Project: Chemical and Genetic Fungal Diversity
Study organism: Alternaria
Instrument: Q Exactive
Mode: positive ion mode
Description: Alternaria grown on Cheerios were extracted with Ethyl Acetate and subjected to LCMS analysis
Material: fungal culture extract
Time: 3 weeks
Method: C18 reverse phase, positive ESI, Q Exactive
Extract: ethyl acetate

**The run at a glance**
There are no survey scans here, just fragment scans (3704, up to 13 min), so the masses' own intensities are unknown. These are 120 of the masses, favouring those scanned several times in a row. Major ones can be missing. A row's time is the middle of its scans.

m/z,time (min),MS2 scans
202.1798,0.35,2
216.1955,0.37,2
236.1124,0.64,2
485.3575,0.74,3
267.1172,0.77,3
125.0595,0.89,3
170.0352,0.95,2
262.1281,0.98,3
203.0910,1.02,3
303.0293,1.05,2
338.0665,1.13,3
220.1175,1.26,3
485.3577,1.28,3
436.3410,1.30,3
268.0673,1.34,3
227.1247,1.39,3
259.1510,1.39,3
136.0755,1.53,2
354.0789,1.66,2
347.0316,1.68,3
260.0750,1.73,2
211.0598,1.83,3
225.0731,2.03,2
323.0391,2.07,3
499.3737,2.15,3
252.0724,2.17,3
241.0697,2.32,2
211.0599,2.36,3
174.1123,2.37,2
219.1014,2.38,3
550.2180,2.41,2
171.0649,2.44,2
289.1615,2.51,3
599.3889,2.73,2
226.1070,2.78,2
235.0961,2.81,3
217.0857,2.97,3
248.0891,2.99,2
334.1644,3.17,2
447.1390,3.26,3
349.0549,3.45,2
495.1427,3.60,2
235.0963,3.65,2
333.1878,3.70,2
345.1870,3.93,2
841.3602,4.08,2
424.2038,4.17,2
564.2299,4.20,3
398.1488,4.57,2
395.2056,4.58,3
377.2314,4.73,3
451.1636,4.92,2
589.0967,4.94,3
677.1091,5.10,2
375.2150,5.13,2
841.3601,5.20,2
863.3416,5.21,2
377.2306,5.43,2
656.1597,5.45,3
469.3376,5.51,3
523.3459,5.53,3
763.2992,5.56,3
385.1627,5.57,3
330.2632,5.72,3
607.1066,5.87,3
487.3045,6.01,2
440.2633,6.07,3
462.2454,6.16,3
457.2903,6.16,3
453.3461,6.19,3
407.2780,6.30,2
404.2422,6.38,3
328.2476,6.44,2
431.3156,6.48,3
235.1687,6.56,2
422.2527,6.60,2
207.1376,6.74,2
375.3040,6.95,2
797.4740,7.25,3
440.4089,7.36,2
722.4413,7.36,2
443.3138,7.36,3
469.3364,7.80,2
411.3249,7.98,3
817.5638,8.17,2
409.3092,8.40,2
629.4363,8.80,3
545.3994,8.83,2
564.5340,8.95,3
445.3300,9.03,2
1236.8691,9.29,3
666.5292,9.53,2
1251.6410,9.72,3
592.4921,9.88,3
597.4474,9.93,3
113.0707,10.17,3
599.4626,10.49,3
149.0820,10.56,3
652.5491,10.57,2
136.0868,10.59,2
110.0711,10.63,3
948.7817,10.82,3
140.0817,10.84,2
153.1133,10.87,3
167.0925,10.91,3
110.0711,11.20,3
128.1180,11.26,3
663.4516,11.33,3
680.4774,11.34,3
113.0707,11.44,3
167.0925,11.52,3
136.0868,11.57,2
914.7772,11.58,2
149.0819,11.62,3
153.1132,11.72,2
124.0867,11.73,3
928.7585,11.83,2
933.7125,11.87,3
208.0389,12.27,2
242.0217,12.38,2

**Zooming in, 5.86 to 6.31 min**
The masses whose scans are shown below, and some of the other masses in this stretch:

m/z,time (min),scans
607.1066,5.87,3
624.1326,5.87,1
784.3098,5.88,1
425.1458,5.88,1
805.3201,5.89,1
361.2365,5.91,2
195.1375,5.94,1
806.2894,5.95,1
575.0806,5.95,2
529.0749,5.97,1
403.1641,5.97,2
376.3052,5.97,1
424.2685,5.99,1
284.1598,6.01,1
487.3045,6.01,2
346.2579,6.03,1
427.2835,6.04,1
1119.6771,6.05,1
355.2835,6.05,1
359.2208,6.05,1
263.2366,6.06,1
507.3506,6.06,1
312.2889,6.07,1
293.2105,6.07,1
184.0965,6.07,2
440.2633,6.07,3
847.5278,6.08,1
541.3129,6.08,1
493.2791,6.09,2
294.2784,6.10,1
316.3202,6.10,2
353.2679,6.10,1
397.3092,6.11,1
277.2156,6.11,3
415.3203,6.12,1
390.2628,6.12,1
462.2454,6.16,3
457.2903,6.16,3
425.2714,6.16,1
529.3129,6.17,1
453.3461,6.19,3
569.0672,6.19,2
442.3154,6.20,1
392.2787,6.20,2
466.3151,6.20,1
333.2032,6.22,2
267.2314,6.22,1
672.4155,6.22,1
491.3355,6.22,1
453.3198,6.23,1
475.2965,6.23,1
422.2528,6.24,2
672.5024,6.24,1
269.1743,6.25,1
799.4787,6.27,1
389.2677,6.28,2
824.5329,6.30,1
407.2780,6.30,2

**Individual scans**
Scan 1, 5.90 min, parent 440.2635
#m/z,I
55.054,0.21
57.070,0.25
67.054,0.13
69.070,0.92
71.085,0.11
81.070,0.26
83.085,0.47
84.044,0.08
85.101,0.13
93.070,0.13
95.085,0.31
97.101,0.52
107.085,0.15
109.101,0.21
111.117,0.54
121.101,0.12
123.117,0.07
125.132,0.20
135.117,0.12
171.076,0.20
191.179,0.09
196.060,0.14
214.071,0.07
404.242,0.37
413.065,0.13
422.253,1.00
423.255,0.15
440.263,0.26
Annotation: Peaks explained: 422.253 C23H36NO6+, 111.117 C8H15+, 97.101 C7H13+, 69.070 C5H9+. Ion formula C23H38NO7+; adduct and structure open.

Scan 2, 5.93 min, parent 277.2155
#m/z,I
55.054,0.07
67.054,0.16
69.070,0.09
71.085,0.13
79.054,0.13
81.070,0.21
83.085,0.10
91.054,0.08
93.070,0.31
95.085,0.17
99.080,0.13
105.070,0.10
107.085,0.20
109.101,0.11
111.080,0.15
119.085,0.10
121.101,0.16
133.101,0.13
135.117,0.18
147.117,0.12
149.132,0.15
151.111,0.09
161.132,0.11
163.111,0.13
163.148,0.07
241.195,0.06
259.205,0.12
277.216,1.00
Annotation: Ion formula C18H29O2+; adduct and structure open.

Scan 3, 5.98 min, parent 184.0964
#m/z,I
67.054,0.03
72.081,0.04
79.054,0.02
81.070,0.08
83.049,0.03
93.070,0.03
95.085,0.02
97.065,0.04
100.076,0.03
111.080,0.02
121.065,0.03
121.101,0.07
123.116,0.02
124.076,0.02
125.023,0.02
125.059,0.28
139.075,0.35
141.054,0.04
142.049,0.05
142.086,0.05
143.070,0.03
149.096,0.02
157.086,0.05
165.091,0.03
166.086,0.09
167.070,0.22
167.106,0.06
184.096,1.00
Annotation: Likely formula C9H13NO3 ([M+H]+, ion C9H14NO3+).
Structure candidates for C9H13NO3 [M+H]+, most likely first:
  3-Aipta, CC(=O)C1=C(O)C(C(C)C)NC1=O: 20%
  none of these: 80%

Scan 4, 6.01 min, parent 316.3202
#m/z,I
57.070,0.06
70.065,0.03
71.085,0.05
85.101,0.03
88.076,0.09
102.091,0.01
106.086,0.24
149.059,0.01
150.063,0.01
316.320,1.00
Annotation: Ion formula C19H42NO2+; adduct and structure open.

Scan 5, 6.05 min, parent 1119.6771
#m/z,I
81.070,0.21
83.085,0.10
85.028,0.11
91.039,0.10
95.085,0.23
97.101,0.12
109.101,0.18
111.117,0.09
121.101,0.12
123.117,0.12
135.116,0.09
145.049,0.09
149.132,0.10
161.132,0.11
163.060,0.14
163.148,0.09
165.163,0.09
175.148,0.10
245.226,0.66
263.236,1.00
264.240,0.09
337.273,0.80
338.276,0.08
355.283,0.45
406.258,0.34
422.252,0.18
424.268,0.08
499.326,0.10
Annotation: Small ions: 163.060 C6H11O5+, 121.101 C9H13+, 109.101 C8H13+, 95.085 C7H11+, 81.070 C6H9+.

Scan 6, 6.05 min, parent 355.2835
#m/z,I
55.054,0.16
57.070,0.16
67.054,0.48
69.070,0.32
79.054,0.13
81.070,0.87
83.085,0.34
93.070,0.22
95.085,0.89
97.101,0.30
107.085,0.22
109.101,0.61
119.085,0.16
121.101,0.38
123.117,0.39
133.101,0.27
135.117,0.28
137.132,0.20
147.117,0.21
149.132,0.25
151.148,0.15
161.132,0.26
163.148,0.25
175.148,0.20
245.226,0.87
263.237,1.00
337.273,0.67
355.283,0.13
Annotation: Ion formula C21H39O4+; adduct and structure open.

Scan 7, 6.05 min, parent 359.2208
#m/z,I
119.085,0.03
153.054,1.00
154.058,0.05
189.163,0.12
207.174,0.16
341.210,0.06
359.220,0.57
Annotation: Ion formula C22H31O4+; adduct and structure open. Class: Prenol lipids.

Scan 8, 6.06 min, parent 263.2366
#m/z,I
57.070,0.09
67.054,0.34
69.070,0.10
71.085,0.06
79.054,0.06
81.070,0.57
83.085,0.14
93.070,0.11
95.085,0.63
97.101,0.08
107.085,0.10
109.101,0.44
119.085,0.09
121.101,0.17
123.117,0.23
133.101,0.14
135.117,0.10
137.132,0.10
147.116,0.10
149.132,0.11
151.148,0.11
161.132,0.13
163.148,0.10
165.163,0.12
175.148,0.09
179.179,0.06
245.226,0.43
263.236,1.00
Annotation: Ion formula C18H31O+; adduct and structure open. Class: Fatty Acyls.

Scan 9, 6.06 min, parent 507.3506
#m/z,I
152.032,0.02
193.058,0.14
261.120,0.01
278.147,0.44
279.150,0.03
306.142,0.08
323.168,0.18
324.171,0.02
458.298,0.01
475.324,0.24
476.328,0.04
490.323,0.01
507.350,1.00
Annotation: Mass differences fit CH4O to 475.324. Candidate ion formulas, none certain: C25H48N4NaO5+, score 0.12.

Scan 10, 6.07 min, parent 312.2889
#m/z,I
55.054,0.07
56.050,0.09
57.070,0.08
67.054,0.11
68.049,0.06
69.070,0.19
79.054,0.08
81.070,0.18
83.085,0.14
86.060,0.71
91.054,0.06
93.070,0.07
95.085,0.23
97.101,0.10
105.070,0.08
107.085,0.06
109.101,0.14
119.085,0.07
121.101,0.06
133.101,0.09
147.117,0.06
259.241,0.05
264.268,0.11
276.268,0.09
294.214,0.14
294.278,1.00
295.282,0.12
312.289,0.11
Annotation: Mass differences fit H2O to 294.278. A weak lead: SPB 19:2;O2, C19H37NO2, [M+H]+.

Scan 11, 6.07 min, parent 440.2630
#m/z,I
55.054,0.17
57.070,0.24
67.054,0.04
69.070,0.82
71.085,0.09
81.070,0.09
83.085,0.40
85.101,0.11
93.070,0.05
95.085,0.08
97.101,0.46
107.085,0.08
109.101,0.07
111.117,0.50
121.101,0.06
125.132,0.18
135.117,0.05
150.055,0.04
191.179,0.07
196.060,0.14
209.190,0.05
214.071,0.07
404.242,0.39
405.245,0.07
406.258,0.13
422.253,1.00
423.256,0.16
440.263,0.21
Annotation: Peaks explained: 422.253 C23H36NO6+, 404.242 C23H34NO5+, 111.117 C8H15+, 97.101 C7H13+, 83.085 C6H11+, 69.070 C5H9+. Ion formula C23H38NO7+; adduct and structure open.

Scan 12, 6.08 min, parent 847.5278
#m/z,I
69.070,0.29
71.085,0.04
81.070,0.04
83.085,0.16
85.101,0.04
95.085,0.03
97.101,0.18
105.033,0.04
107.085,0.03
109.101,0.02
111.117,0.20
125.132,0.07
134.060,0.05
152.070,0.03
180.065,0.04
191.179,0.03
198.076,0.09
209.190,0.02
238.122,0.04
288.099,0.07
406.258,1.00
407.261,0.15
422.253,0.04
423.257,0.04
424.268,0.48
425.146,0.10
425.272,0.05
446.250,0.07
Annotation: Ion formula probably C46H75N2O12+. Another ion of the same compound would help confirm this.

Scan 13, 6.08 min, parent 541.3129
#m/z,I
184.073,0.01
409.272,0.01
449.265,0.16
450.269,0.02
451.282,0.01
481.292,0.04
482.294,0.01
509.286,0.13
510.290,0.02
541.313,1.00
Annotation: Likely formula C30H46O7 ([M+Na]+, ion C30H46NaO7+).

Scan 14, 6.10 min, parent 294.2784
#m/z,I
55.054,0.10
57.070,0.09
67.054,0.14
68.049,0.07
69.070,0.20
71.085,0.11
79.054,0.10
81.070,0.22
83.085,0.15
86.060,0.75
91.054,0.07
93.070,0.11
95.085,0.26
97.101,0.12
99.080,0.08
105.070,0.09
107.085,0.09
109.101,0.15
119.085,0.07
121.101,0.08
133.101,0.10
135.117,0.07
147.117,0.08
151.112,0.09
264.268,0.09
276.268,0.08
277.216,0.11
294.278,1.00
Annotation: Comes out with scan 10, and together they fit one molecule, C19H37NO2, as [M+H]+ there and [M+H-H2O]+ here. That would make the ion C19H36NO+.

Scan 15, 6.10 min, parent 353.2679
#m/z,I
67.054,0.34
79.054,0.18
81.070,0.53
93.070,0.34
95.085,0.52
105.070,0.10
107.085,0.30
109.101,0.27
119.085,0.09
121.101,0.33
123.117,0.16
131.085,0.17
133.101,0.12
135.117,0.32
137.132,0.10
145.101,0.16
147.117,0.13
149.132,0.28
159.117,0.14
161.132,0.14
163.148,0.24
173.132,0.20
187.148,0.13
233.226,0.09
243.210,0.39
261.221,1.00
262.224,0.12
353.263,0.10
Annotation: Peaks explained: 261.221 C18H29O+, 81.070 C6H9+. [M+H]+ of MG 18:3, C21H36O4.

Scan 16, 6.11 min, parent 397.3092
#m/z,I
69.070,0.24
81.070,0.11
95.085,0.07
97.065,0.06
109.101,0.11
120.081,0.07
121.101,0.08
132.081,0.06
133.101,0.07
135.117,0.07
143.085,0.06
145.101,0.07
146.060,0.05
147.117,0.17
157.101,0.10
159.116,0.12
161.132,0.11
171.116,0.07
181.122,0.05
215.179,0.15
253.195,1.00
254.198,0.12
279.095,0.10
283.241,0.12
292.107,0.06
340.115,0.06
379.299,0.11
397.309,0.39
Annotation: Ion formula C27H41O2+; adduct and structure open.

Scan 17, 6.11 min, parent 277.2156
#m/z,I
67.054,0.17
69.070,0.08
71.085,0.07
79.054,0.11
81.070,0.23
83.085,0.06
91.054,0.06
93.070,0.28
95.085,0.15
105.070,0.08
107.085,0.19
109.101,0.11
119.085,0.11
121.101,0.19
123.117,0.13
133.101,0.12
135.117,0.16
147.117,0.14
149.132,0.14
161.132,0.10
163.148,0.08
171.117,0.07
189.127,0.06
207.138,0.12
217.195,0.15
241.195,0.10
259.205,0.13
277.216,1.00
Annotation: Ion formula C18H29O2+; adduct and structure open. May be an in-source fragment.

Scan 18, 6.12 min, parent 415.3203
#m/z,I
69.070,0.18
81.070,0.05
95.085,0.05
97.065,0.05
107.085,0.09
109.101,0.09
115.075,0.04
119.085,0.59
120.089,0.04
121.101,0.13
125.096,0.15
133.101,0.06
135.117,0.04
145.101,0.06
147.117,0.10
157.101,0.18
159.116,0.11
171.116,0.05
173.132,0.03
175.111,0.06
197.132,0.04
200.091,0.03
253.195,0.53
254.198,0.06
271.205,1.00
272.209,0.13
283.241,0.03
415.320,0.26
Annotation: Assigned ions: 271.205 C19H27O+, 253.195 C19H25+, 159.116 C12H15+, 157.101 C12H13+, 121.101 C9H13+, 119.085 C9H11+. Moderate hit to diosgenin, CC1CCC2(OC1)OC1CC3C4CC=C5CC(O)CCC5(C)C4CCC3(C)C1C2C; C27H42O3 as [M+H]+. The formula is firmer than the structure.

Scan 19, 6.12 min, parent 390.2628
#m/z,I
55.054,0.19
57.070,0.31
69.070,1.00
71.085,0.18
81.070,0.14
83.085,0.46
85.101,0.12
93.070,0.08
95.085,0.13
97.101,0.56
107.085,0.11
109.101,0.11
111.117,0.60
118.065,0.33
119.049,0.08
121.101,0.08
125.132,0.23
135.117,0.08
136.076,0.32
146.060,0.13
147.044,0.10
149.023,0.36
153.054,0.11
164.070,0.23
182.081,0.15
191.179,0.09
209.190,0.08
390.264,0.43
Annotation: Ion formula C23H36NO4+; adduct and structure open.

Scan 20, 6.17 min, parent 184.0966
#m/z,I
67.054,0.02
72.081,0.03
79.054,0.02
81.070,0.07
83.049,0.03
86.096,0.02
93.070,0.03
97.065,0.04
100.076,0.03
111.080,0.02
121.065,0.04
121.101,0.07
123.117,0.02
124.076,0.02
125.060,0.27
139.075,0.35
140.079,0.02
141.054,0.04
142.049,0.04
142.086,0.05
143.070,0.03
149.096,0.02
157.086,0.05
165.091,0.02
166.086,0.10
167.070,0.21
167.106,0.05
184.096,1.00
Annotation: Fragments: 167.070 C9H11O3+, 139.075 C8H11O2+, 125.060 C7H9O2+. Ion formula C9H14NO3+; adduct and structure open.

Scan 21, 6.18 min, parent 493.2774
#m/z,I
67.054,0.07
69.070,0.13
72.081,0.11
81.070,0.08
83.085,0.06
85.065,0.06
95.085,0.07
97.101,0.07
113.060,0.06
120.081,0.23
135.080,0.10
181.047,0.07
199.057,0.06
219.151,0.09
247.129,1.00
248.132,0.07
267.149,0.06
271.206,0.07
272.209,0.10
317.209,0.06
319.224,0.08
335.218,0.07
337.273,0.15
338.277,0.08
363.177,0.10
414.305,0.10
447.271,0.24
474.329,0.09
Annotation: Small ions: 135.080 C9H11O+, 120.081 C8H10N+, 81.070 C6H9+, 72.081 C4H10N+, 69.070 C5H9+. Candidate ion formulas, none certain: C26H38N4NaO4+, score 0.10.

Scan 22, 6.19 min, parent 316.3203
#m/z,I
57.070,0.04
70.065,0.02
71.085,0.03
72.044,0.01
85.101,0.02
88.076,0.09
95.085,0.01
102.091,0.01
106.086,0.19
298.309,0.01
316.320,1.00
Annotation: Ion formula C19H42NO2+; adduct and structure open.

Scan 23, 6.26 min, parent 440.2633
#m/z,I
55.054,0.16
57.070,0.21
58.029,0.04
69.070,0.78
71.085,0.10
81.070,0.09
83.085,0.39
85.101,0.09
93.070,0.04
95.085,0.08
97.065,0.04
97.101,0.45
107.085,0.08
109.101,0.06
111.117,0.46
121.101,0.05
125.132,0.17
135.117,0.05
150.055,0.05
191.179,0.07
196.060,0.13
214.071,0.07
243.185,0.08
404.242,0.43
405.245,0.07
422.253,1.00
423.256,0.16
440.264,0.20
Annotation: Fragments: 422.253 C23H36NO6+, 69.070 C5H9+. Ion formula C23H38NO7+; adduct and structure open.

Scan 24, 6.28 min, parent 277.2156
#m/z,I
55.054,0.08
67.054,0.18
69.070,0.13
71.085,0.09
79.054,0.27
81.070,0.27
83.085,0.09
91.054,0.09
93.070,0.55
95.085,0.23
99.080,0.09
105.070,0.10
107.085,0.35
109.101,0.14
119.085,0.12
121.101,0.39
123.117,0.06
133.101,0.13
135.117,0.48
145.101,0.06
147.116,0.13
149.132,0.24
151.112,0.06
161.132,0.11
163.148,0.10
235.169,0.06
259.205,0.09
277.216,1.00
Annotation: Fragments: 135.117 C10H15+, 121.101 C9H13+, 107.085 C8H11+, 93.070 C7H9+, 81.070 C6H9+, 79.054 C6H7+. Ion formula C18H29O2+; adduct and structure open.

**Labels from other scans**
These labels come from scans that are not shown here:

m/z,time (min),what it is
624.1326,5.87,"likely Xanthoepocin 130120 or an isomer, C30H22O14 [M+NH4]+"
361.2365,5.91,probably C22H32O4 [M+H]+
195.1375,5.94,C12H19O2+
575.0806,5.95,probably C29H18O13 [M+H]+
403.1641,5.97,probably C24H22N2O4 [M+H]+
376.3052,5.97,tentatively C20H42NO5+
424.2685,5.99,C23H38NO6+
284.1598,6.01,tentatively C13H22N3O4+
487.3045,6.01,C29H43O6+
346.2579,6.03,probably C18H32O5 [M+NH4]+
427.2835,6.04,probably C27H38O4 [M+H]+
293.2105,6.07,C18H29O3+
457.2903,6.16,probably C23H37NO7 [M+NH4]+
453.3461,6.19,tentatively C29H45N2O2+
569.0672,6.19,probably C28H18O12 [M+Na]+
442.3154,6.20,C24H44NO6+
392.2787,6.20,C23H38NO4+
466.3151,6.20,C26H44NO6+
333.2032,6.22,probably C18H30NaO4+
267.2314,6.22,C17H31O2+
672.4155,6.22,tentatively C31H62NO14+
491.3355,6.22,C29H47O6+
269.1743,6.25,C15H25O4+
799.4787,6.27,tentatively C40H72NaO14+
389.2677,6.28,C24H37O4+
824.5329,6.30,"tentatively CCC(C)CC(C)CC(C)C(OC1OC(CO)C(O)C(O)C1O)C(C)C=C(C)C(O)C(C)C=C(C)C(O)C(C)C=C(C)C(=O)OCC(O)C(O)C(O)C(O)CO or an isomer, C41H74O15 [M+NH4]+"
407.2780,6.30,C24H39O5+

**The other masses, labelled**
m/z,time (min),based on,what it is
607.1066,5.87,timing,probably [M+H]+ of the molecule that gives 624.1326 (likely Xanthoepocin 130120 or an isomer)
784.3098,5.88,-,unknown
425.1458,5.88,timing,probably [M+Na]+ of the molecule that gives 403.1641 (C24H22N2O4)
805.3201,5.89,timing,probably [2M+H]+ of the molecule that gives 403.1641 (C24H22N2O4)
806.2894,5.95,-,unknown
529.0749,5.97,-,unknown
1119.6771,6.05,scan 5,unknown
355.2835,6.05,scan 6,C21H39O4+
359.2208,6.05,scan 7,C22H31O4+
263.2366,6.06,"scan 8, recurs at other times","C18H31O+ (perhaps background, or a peak's tail)"
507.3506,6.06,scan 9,unknown
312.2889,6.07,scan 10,"tentatively SPB 19:2;O2, C19H37NO2 [M+H]+"
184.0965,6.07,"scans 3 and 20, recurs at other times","probably C9H13NO3 [M+H]+ (perhaps background, or a peak's tail)"
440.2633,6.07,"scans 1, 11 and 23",C23H38NO7+
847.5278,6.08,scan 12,tentatively C46H75N2O12+
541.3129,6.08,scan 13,probably C30H46O7 [M+Na]+
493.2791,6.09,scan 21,unknown
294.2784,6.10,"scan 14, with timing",probably [M+H-H2O]+ of the molecule that gives 312.2889 (tentatively SPB 19:2;O2)
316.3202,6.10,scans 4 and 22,C19H42NO2+
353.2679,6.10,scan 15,"MG 18:3, C21H36O4 [M+H]+"
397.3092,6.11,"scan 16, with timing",probably [M+H-H2O]+ of the molecule that gives 415.3203 (tentatively diosgenin or an isomer)
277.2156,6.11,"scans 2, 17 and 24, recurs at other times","C18H29O2+ (perhaps background, or a peak's tail)"
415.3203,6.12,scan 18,"tentatively diosgenin or an isomer, C27H42O3 [M+H]+"
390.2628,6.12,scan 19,C23H36NO4+
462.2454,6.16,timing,probably [M+Na]+ of the molecule that gives 457.2903 (C23H37NO7)
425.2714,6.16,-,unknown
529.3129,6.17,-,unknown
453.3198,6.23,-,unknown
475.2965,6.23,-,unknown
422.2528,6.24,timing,probably [M+H-H2O]+ of the molecule that gives 457.2903 (C23H37NO7)
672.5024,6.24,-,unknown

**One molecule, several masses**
- At 5.87 min, 2 masses probably come from one molecule, likely Xanthoepocin 130120 or an isomer (C30H22O14): 624.1326 [M+NH4]+ and 607.1066 [M+H]+.
- At 5.97 min, 3 masses probably come from one molecule, C24H22N2O4: 403.1641 [M+H]+, 425.1458 [M+Na]+ and 805.3201 [2M+H]+.
- At 6.07 min, 2 masses probably come from one molecule, tentatively SPB 19:2;O2 (C19H37NO2): 312.2889 [M+H]+ and 294.2784 [M+H-H2O]+.
- At 6.12 min, 2 masses probably come from one molecule, tentatively diosgenin or an isomer (C27H42O3): 415.3203 [M+H]+ and 397.3092 [M+H-H2O]+.
- At 6.16 min, 3 masses probably come from one molecule, C23H37NO7: 457.2903 [M+NH4]+, 462.2454 [M+Na]+ and 422.2528 [M+H-H2O]+.